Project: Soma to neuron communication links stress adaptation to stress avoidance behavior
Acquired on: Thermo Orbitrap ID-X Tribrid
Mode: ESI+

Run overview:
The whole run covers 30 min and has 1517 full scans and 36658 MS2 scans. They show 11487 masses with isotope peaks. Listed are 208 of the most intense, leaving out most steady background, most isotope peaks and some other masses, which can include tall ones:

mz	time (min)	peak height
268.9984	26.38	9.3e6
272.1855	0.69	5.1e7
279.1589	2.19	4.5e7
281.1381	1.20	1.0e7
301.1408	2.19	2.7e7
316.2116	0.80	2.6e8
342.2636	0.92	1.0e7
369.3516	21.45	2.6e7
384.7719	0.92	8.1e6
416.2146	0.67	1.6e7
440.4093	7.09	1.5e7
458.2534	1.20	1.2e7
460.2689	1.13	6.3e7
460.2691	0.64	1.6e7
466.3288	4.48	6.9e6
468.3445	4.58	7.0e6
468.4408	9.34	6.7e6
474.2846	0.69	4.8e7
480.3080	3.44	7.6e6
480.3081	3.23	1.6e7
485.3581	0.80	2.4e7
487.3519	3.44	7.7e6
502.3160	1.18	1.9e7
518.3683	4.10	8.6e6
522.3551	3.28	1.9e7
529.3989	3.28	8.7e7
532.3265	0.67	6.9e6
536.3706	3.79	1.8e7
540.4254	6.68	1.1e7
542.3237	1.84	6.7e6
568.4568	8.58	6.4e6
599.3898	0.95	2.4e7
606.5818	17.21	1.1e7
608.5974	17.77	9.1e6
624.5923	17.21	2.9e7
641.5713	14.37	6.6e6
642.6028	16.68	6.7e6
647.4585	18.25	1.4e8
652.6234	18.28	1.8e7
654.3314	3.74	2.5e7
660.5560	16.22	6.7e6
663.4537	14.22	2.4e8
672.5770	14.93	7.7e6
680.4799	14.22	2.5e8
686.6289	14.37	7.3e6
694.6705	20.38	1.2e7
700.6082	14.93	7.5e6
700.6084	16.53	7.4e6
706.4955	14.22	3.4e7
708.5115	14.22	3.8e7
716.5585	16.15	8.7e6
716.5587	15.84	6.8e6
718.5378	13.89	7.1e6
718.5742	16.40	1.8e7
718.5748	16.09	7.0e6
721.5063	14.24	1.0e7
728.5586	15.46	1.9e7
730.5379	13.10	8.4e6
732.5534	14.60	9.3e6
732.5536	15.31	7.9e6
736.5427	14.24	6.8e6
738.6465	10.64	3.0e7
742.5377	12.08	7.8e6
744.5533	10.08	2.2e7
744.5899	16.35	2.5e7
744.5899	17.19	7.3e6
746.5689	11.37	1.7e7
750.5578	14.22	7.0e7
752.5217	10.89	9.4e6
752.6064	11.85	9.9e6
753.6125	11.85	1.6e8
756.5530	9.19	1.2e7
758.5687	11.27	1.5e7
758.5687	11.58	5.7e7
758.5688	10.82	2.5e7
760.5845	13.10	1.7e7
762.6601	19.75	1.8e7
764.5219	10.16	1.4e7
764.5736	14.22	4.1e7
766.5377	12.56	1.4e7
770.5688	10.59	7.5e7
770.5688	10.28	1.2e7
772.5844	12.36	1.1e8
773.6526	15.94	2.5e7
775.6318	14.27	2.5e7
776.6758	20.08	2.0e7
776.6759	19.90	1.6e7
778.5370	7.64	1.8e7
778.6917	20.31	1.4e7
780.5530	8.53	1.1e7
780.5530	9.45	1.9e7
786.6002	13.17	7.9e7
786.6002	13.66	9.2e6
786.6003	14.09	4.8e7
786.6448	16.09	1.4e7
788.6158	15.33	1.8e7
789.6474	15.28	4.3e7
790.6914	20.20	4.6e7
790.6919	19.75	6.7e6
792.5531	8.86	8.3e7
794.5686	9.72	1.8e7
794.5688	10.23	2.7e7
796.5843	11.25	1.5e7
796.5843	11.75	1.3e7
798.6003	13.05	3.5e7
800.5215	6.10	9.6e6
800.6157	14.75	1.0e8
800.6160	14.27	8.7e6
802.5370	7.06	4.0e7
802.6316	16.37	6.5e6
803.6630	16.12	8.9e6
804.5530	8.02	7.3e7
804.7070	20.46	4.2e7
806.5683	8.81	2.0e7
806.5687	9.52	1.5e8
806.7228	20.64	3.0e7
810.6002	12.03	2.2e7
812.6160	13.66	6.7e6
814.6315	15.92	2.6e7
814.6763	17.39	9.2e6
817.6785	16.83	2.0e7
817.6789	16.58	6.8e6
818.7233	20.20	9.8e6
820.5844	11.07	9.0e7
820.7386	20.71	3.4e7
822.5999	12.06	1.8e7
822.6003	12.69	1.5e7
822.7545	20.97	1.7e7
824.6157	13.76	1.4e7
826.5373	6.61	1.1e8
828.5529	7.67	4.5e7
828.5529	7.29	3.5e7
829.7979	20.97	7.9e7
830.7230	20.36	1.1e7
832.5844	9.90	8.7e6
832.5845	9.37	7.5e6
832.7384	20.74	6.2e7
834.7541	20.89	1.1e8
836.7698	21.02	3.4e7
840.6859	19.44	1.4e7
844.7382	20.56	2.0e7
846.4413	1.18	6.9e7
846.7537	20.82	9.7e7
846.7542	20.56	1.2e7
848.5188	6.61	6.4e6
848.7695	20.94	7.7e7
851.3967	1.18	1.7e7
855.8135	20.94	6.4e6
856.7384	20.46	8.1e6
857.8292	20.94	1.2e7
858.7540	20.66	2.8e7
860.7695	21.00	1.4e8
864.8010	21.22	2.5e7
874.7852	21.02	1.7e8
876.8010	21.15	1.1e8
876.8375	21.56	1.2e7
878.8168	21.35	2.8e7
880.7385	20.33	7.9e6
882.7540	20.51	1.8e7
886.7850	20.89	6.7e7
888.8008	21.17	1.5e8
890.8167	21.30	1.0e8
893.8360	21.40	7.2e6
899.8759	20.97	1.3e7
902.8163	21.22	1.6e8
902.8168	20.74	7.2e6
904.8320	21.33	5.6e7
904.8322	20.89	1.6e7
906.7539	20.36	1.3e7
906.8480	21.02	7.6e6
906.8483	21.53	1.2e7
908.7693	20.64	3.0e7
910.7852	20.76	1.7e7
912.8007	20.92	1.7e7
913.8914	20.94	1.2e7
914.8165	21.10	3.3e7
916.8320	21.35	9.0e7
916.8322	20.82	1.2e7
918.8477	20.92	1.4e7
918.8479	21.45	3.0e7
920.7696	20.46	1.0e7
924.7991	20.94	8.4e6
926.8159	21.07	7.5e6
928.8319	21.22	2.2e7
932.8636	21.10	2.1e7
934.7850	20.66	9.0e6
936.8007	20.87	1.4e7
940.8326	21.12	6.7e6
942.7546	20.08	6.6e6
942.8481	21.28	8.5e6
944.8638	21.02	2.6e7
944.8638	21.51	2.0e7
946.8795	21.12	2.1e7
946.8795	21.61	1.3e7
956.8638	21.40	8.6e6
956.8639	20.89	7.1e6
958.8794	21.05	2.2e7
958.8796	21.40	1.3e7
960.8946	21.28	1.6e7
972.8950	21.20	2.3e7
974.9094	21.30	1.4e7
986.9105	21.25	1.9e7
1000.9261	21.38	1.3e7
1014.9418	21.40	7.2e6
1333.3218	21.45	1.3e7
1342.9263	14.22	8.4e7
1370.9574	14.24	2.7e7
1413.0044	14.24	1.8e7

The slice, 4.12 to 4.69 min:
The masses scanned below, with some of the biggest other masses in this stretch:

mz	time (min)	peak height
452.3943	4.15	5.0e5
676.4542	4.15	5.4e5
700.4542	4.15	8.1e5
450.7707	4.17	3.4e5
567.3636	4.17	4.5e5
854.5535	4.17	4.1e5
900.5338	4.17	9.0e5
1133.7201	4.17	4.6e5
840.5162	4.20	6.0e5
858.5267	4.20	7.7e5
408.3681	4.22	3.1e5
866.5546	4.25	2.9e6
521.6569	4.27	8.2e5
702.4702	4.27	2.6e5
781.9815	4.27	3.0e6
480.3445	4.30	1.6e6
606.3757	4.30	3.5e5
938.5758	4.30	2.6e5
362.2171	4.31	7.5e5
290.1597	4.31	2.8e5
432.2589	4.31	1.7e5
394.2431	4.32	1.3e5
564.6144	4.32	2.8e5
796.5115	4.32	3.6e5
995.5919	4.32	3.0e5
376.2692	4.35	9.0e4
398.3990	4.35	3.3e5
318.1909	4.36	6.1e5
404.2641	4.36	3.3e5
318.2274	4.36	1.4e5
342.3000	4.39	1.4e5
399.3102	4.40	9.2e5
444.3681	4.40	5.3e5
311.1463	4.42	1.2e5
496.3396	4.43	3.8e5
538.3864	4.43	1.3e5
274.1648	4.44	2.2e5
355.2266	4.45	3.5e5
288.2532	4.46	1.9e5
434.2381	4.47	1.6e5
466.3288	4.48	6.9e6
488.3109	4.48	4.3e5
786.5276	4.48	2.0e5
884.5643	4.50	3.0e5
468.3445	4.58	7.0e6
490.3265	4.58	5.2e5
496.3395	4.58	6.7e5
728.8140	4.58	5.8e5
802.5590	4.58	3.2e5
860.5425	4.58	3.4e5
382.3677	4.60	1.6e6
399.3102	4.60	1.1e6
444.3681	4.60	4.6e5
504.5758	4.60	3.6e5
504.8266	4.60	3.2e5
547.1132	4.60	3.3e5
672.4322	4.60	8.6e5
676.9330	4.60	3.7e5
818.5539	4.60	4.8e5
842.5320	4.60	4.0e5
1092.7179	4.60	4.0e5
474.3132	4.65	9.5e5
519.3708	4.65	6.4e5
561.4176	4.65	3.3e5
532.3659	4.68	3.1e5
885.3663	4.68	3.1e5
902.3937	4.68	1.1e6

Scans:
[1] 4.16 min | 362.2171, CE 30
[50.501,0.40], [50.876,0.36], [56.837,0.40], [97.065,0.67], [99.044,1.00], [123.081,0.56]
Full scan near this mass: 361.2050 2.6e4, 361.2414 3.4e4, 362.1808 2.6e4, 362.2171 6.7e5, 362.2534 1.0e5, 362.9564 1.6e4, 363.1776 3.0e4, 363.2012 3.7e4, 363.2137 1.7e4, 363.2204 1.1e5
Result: Best ion formula, uncertain: C17H32NO7+. Confidence 0.76.
Candidates for C17H28O7 [M+NH4]+, with the chance of each: [6-oxo-6-(2-prop-2-enoyloxyethoxy)hexyl] 6-hydroxyhexanoate, C=CC(=O)OCCOC(=O)CCCCCOC(=O)CCCCCO: 0.26; other: 0.74
Peaks: 97.065: C6H9O+; 99.044: C5H7O2+; 123.081: C8H11O+

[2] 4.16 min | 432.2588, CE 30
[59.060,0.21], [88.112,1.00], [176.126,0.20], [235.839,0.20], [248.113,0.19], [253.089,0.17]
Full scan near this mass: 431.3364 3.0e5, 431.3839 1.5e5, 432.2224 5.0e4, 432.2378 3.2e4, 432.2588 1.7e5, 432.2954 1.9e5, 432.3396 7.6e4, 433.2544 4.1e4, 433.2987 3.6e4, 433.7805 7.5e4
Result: Fragments with one fitting formula: 88.112 C5H14N+, 59.060 C2H7N2+. The spectrum may be mixed.

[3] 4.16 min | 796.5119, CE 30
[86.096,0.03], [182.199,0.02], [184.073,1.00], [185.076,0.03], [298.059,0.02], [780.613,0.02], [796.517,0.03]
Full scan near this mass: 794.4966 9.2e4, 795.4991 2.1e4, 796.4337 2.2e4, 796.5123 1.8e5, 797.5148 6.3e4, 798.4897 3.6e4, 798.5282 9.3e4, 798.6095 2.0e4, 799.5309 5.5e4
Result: Composition C43H75NO10P+; not identified further. Confidence 0.98. Likely class: Glycerophospholipids.
Candidates for C43H75NO10P [M]+, with the chance of each: CCCc1cc(C)c(CCCCCCCCC(=O)OCC(COP(=O)(O)OCC[N+](C)(C)C)OC(=O)CCCCCCCCc2oc(CCC)c(C)c2C)o1 (in silico): 0.06; CCCc1cc(C)c(CCCCCCCCC(=O)OC(COC(=O)CCCCCCCCc2oc(CCC)c(C)c2C)COP(=O)(O)OCC[N+](C)(C)C)o1 (in silico): 0.05; other: 0.89
Peaks: 184.073: C5H15NO4P+; 796.517: C43H75NO10P+ precursor

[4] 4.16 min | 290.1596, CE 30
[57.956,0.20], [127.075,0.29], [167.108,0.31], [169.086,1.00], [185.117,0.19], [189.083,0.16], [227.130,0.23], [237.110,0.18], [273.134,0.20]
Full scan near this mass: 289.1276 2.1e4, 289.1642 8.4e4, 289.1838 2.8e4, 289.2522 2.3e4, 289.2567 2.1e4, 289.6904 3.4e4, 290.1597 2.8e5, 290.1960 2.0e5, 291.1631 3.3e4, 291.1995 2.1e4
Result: Ion C13H24NO6+, likely [M+NH4]+ of C13H20O6; structure open. Confidence 0.82. The spectrum may be mixed.
Peaks: 127.075: C7H11O2+; 169.086: C9H13O3+; 185.117: C10H17O3+

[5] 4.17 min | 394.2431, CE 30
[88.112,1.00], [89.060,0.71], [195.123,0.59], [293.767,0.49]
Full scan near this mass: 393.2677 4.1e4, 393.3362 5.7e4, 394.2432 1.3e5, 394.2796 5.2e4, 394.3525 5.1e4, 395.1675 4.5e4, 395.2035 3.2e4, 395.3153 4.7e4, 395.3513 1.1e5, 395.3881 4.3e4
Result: Best ion formula, uncertain: C18H36NO8+. A better scan would help confirm this. Confidence 0.71. The spectrum may be mixed.
Peaks: 88.112: C5H14N+; 89.060: C4H9O2+; 195.123: C8H19O5+

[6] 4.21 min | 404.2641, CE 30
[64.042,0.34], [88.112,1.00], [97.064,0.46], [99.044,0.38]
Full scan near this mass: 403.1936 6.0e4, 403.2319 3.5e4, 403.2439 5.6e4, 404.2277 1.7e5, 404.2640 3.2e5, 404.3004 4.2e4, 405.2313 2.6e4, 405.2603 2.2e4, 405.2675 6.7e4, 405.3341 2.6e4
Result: Composition C20H38NO7+; not identified further. Confidence 0.90.
Peaks: 88.112: C5H14N+; 97.064: C6H9O+; 99.044: C5H7O2+

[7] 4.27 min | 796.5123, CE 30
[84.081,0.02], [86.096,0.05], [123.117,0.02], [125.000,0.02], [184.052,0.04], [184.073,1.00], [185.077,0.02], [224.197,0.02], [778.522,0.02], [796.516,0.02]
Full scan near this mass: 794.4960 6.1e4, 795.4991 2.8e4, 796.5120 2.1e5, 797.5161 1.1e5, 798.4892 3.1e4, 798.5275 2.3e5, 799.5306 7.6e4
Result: Composition C43H75NO10P+; not identified further. Confidence 0.98. Likely class: Glycerophospholipids.
Candidates for C43H75NO10P [M]+, with the chance of each: CCCc1cc(C)c(CCCCCCCCC(=O)OCC(COP(=O)(O)OCC[N+](C)(C)C)OC(=O)CCCCCCCCc2oc(CCC)c(C)c2C)o1 (in silico): 0.06; CCCc1cc(C)c(CCCCCCCCC(=O)OC(COC(=O)CCCCCCCCc2oc(CCC)c(C)c2C)COP(=O)(O)OCC[N+](C)(C)C)o1 (in silico): 0.05; other: 0.89
Peaks: 86.096: C5H12N+; 184.073: C5H15NO4P+; 796.516: C43H75NO10P+ precursor

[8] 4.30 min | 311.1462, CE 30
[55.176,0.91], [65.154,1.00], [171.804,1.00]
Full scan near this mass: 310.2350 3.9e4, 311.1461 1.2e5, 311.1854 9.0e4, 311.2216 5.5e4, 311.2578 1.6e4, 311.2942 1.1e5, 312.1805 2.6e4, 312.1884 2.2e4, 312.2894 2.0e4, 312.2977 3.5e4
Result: Best ion formula, uncertain: C14H24NaO6+. This ion alone may not settle the call. Some main peaks are unassigned, so the spectrum may be mixed. The spectrum may be mixed.

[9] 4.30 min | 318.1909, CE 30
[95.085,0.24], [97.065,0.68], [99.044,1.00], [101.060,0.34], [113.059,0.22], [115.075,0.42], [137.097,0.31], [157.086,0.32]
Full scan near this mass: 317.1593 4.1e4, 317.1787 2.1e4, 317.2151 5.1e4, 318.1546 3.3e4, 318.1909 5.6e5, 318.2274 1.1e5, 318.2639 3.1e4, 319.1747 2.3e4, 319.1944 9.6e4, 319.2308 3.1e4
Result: Ion C15H28NO6+, likely [M+NH4]+ of C15H24O6; structure open. Confidence 0.88.
Peaks: 95.085: C7H11+; 97.065: C6H9O+; 99.044: C5H7O2+; 101.060: C5H9O2+; 113.059: C6H9O2+; 115.075: C6H11O2+; 157.086: C8H13O3+

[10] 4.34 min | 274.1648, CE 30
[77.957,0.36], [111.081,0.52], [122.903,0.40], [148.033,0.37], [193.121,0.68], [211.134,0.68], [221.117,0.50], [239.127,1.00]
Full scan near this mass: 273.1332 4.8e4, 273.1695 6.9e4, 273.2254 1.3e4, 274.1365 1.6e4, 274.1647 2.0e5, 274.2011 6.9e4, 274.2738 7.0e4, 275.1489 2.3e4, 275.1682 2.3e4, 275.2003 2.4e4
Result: Ion C13H24NO5+, likely [M+NH4]+ of C13H20O5; structure open. Confidence 0.92.
Peaks: 111.081: C7H11O+; 193.121: C12H17O2+; 221.117: C13H17O3+; 239.127: C13H19O4+

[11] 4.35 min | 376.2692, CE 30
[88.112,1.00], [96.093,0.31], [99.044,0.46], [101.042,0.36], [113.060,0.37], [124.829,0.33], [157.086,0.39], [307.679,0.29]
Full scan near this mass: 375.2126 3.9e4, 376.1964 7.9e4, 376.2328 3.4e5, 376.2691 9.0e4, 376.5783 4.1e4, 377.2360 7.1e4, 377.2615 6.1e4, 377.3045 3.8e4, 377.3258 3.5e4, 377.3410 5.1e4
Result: Best ion formula, uncertain: C19H38NO6+. Confidence 0.65. The spectrum may be mixed.
Peaks: 88.112: C5H14N+; 99.044: C5H7O2+; 113.060: C6H9O2+; 157.086: C8H13O3+

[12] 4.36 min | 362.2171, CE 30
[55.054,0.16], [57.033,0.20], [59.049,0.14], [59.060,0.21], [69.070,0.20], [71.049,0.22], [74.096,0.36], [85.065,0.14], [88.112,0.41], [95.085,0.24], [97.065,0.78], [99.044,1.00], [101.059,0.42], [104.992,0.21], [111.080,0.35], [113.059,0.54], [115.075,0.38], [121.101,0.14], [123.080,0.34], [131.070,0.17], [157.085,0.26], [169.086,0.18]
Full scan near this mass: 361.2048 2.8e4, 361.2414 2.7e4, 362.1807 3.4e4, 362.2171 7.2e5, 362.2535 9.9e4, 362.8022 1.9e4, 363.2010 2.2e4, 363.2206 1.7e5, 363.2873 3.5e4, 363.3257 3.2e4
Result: Composition C17H32NO7+; not identified further. Confidence 0.98.
Peaks: 55.054: C4H7+; 57.033: C3H5O+; 59.049: C3H7O+; 69.070: C5H9+; 71.049: C4H7O+; 85.065: C5H9O+; 95.085: C7H11+; 97.065: C6H9O+; 99.044: C5H7O2+; 101.059: C5H9O2+; 111.080: C7H11O+; 113.059: C6H9O2+; 115.075: C6H11O2+; 121.101: C9H13+; 123.080: C8H11O+; 131.070: C6H11O3+; 157.085: C8H13O3+; 169.086: C9H13O3+

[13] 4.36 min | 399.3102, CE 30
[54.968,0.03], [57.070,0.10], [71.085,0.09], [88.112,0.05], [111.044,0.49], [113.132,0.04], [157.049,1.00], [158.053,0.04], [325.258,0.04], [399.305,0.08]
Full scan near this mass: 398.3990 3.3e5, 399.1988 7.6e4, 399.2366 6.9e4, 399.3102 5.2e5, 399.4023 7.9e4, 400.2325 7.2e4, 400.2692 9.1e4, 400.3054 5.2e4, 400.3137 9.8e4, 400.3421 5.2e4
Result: Ion C23H43O5+, likely [M+H]+ of C23H42O5; structure open. Confidence 0.97. Likely class: Fatty Acyls.
Peaks: 57.070: C4H9+; 71.085: C5H11+; 111.044: C6H7O2+; 113.132: C8H17+; 157.049: C7H9O4+

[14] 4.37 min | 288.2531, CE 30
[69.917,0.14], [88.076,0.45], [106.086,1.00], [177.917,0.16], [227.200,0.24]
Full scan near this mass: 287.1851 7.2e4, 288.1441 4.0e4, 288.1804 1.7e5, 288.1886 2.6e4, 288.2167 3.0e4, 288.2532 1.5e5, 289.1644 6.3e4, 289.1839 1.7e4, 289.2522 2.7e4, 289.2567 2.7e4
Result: Lauryl diethanolamide, CCCCCCCCCCCC(=O)N(CCO)CCO or a close isomer (C16H33NO3, [M+H]+). Confidence 0.98.
Candidates for C16H33NO3 [M+H]+, with the chance of each: Lauryl diethanolamide, CCCCCCCCCCCC(=O)N(CCO)CCO: 0.16; other: 0.84
Peaks: 88.076: C4H10NO+; 106.086: C4H12NO2+; 227.200: C14H27O2+

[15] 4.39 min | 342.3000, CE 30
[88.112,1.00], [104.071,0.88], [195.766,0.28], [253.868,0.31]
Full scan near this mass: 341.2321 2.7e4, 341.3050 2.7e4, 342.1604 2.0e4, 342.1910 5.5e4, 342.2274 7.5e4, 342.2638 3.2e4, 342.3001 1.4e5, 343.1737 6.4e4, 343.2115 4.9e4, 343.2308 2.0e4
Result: Composition C20H40NO3+; not identified further. Confidence 0.91.
Peaks: 88.112: C5H14N+; 104.071: C4H10NO2+

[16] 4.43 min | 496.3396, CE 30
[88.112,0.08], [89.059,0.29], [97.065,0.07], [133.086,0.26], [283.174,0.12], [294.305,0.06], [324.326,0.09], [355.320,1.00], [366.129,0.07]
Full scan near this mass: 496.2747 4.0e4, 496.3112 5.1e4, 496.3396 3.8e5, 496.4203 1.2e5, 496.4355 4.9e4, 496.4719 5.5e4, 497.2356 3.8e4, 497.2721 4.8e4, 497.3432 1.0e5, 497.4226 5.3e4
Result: lysophosphatidylethanolamine; LPE 19:0; C24H50NO7P; [M+H]+.
Peaks: 88.112: C5H14N+; 97.065: C6H9O+; 324.326: C21H42NO+; 355.320: C22H43O3+

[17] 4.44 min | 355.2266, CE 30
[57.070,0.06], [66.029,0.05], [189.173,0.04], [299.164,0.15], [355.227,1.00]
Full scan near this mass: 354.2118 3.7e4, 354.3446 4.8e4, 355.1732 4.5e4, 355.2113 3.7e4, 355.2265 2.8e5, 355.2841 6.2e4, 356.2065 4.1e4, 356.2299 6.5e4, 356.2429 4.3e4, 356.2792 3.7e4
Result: Composition C23H31O3+; not identified further. Confidence 0.93.
Candidates for C23H30O3 [M+H]+, with the chance of each: 3-tert-butyl-6-hexyl-5,9-dimethylfuro[3,2-g]chromen-7-one, CCCCCCc1c(C)c2cc3c(C(C)(C)C)coc3c(C)c2oc1=O: 0.16; 3-tert-butyl-8-hexyl-4,9-dimethylfuro[2,3-f]chromen-7-one, CCCCCCc1c(C)c2c(cc(C)c3c(C(C)(C)C)coc32)oc1=O: 0.10; COc1ccc(C=C2C=C(C(C)(C)C)C(=O)C(C(C)(C)C)=C2)cc1OC: 0.05; other: 0.69
Peaks: 57.070: C4H9+; 299.164: C19H23O3+; 355.227: C23H31O3+ precursor

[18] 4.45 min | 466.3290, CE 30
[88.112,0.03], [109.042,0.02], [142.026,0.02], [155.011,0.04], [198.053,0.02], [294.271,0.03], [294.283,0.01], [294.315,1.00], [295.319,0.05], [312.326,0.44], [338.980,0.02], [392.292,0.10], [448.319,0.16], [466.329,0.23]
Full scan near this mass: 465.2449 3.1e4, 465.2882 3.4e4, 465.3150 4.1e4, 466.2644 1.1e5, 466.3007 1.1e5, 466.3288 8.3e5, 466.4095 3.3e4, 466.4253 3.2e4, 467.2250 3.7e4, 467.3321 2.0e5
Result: Ion C23H49NO6P+, likely [M+H]+ of C23H48NO6P; structure open. Confidence 0.97. Likely class: Glycerophospholipids.
Peaks: 294.315: C20H40N+; 312.326: C20H42NO+; 392.292: C20H43NO4P+; 448.319: C23H47NO5P+; 466.329: C23H49NO6P+ precursor

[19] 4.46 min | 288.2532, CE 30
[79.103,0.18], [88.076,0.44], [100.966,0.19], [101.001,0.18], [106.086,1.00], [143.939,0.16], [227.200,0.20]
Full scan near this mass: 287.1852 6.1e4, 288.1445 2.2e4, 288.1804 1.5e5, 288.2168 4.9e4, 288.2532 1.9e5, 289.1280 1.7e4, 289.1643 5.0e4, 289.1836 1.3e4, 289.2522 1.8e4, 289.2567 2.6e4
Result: Lauryl diethanolamide, CCCCCCCCCCCC(=O)N(CCO)CCO or a close isomer (C16H33NO3, [M+H]+). Confidence 0.95. Likely class: Fatty Acyls.
Candidates for C16H33NO3 [M+H]+, with the chance of each: Lauryl diethanolamide, CCCCCCCCCCCC(=O)N(CCO)CCO: 0.15; other: 0.85
Peaks: 88.076: C4H10NO+; 106.086: C4H12NO2+; 227.200: C14H27O2+

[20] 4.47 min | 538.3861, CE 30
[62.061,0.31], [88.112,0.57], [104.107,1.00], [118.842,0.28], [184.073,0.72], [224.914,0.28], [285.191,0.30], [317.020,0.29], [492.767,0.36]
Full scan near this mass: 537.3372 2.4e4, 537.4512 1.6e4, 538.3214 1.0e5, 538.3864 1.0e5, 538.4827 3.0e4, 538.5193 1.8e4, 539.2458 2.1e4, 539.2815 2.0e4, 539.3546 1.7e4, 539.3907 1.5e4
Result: Tentatively the lipid LPC 19:0 (C27H56NO7P, [M+H]+). Confidence 0.69. The spectrum may be mixed.
Peaks: 62.061: C2H8NO+; 88.112: C5H14N+; 104.107: C5H14NO+; 184.073: C5H15NO4P+

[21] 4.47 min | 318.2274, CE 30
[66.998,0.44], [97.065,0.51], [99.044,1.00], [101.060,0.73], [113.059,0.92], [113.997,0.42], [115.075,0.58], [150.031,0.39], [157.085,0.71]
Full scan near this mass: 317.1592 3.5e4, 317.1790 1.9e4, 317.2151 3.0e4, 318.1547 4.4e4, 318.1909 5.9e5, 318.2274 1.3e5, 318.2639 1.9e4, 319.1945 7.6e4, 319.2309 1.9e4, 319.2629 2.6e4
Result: Best ion formula, uncertain: C16H32NO5+. Confidence 0.83. The spectrum may be mixed.
Peaks: 97.065: C6H9O+; 99.044: C5H7O2+; 101.060: C5H9O2+; 113.059: C6H9O2+; 115.075: C6H11O2+; 157.085: C8H13O3+

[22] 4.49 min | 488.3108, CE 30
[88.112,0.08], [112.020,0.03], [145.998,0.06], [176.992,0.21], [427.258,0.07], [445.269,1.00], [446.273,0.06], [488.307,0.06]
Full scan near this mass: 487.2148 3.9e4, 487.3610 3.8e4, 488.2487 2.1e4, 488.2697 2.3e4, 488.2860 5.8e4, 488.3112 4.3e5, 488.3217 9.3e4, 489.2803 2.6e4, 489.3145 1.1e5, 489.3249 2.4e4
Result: Appears at about the same time as scan 18, and the two masses fit one molecule, C23H48NO6P, as [M+H]+ there and [M+Na]+ here. Probably LPE O-18:1, C23H48NO6P, as [M+Na]+. Confidence 0.72.
Peaks: 88.112: C5H14N+; 145.998: C2H6NNaO3P+; 176.992: C3H7NaO5P+; 427.258: C21H41NaO5P+; 445.269: C21H43NaO6P+; 488.307: C23H48NNaO6P+ precursor

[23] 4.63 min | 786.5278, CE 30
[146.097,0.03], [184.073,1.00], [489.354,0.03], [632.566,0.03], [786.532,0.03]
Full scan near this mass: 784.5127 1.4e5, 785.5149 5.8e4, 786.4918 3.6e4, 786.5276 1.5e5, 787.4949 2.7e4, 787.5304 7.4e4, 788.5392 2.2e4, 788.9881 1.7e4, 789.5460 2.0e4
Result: Best ion formula, uncertain: C42H77NO10P+. Confidence 0.86. Likely class: Glycerophospholipids.
Peaks: 184.073: C5H15NO4P+; 786.532: C42H77NO10P+ precursor

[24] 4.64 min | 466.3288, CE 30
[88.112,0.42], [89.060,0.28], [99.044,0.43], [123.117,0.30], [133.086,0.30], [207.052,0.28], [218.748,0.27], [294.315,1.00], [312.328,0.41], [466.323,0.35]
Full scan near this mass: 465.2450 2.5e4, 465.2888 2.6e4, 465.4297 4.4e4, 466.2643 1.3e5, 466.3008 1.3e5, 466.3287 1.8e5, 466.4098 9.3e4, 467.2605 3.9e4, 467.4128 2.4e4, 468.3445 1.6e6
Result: Comes out with scan 22, and the two masses fit one molecule, C23H48NO6P, as [M+Na]+ there and [M+H]+ here. Tentatively the lipid LPE O-18:1 (C23H48NO6P, [M+H]+). Confidence 0.66. The spectrum may be mixed.
Peaks: 88.112: C5H14N+; 99.044: C5H7O2+; 123.117: C9H15+; 294.315: C20H40N+

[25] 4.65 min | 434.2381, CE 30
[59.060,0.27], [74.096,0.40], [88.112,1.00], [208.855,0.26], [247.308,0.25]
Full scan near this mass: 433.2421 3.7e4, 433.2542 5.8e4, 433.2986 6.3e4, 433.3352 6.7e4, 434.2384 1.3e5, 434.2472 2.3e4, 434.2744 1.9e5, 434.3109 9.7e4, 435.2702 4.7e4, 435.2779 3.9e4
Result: Fragments with one fitting formula: 88.112 C5H14N+, 74.096 C4H12N+, 59.060 C2H7N2+. The spectrum may be mixed.

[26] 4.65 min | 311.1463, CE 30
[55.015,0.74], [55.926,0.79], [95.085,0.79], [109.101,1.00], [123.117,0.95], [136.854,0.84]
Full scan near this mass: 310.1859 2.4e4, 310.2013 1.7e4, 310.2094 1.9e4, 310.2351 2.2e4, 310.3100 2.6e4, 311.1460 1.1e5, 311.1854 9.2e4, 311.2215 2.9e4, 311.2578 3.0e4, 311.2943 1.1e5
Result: Composition C14H24NaO6+; not identified further. This ion alone may not settle the call. Confidence 0.92.
Peaks: 55.015: CH4NaO+; 95.085: C7H11+; 109.101: C8H13+; 123.117: C9H15+

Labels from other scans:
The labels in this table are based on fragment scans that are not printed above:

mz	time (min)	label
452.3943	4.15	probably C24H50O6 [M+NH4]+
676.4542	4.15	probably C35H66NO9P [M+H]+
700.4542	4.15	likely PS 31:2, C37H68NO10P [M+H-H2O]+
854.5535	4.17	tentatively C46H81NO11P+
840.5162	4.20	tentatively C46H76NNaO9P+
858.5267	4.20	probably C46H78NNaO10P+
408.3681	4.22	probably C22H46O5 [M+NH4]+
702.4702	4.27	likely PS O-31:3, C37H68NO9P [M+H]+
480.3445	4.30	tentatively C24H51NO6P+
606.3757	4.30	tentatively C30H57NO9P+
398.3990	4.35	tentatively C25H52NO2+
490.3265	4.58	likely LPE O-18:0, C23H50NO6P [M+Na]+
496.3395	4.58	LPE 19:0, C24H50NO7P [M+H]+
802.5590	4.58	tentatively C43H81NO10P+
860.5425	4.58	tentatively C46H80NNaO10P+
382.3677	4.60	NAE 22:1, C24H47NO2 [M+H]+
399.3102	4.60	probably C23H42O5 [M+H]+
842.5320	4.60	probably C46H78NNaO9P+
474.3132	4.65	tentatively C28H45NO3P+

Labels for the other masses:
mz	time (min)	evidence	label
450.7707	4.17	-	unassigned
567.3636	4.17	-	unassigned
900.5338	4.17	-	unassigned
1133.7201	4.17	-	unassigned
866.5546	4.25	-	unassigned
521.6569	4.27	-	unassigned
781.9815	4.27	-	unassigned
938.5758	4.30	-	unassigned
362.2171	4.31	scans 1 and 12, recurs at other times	tentatively C17H32NO7+ (perhaps background, or a peak's tail)
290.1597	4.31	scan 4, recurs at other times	probably C13H20O6 [M+NH4]+ (the spectrum may be mixed) (perhaps background, or a peak's tail)
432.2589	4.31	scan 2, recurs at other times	unassigned (perhaps background, or a peak's tail)
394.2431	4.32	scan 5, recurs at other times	tentatively C18H36NO8+ (the spectrum may be mixed) (perhaps background, or a peak's tail)
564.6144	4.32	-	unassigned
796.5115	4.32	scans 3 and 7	C43H75NO10P+
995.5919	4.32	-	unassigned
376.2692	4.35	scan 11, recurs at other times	tentatively C19H38NO6+ (the spectrum may be mixed) (perhaps background, or a peak's tail)
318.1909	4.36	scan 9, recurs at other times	probably C15H24O6 [M+NH4]+ (perhaps background, or a peak's tail)
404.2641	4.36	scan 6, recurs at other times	C20H38NO7+ (perhaps background, or a peak's tail)
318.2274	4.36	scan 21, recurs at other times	tentatively C16H32NO5+ (the spectrum may be mixed) (perhaps background, or a peak's tail)
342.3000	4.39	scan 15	C20H40NO3+
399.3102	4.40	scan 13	probably C23H42O5 [M+H]+
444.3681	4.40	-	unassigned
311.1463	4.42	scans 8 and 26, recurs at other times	tentatively C14H24NaO6+ (the spectrum may be mixed) (perhaps background, or a peak's tail)
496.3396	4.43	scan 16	LPE 19:0, C24H50NO7P [M+H]+
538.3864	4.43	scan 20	tentatively LPC 19:0, C27H56NO7P [M+H]+ (the spectrum may be mixed)
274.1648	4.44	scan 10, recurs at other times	probably C13H20O5 [M+NH4]+ (perhaps background, or a peak's tail)
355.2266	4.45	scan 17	C23H31O3+
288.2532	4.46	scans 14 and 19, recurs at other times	Lauryl diethanolamide or an isomer, C16H33NO3 [M+H]+, usually a lab contaminant (perhaps background, or a peak's tail)
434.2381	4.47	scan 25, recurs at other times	unassigned (perhaps background, or a peak's tail)
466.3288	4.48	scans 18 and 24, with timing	probably [M+H]+ of the molecule that gives 488.3109 (likely LPE O-18:1)
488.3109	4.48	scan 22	likely LPE O-18:1, C23H48NO6P [M+Na]+
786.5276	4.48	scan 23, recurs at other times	tentatively C42H77NO10P+ (perhaps background, or a peak's tail)
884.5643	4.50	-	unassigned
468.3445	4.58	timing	probably [M+H]+ of the molecule that gives 490.3265 (likely LPE O-18:0)
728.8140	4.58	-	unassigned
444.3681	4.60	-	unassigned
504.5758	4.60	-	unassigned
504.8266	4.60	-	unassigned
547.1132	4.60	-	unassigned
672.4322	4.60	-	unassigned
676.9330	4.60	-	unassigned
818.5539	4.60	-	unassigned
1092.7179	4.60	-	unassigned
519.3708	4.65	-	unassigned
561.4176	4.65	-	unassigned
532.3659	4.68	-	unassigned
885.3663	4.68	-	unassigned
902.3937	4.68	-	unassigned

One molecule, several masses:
- At 4.48 min, 2 masses probably come from one molecule, likely LPE O-18:1 (C23H48NO6P): 488.3109 [M+Na]+ and 466.3288 [M+H]+.
- At 4.58 min, 2 masses probably come from one molecule, likely LPE O-18:0 (C23H50NO6P): 490.3265 [M+Na]+ and 468.3445 [M+H]+.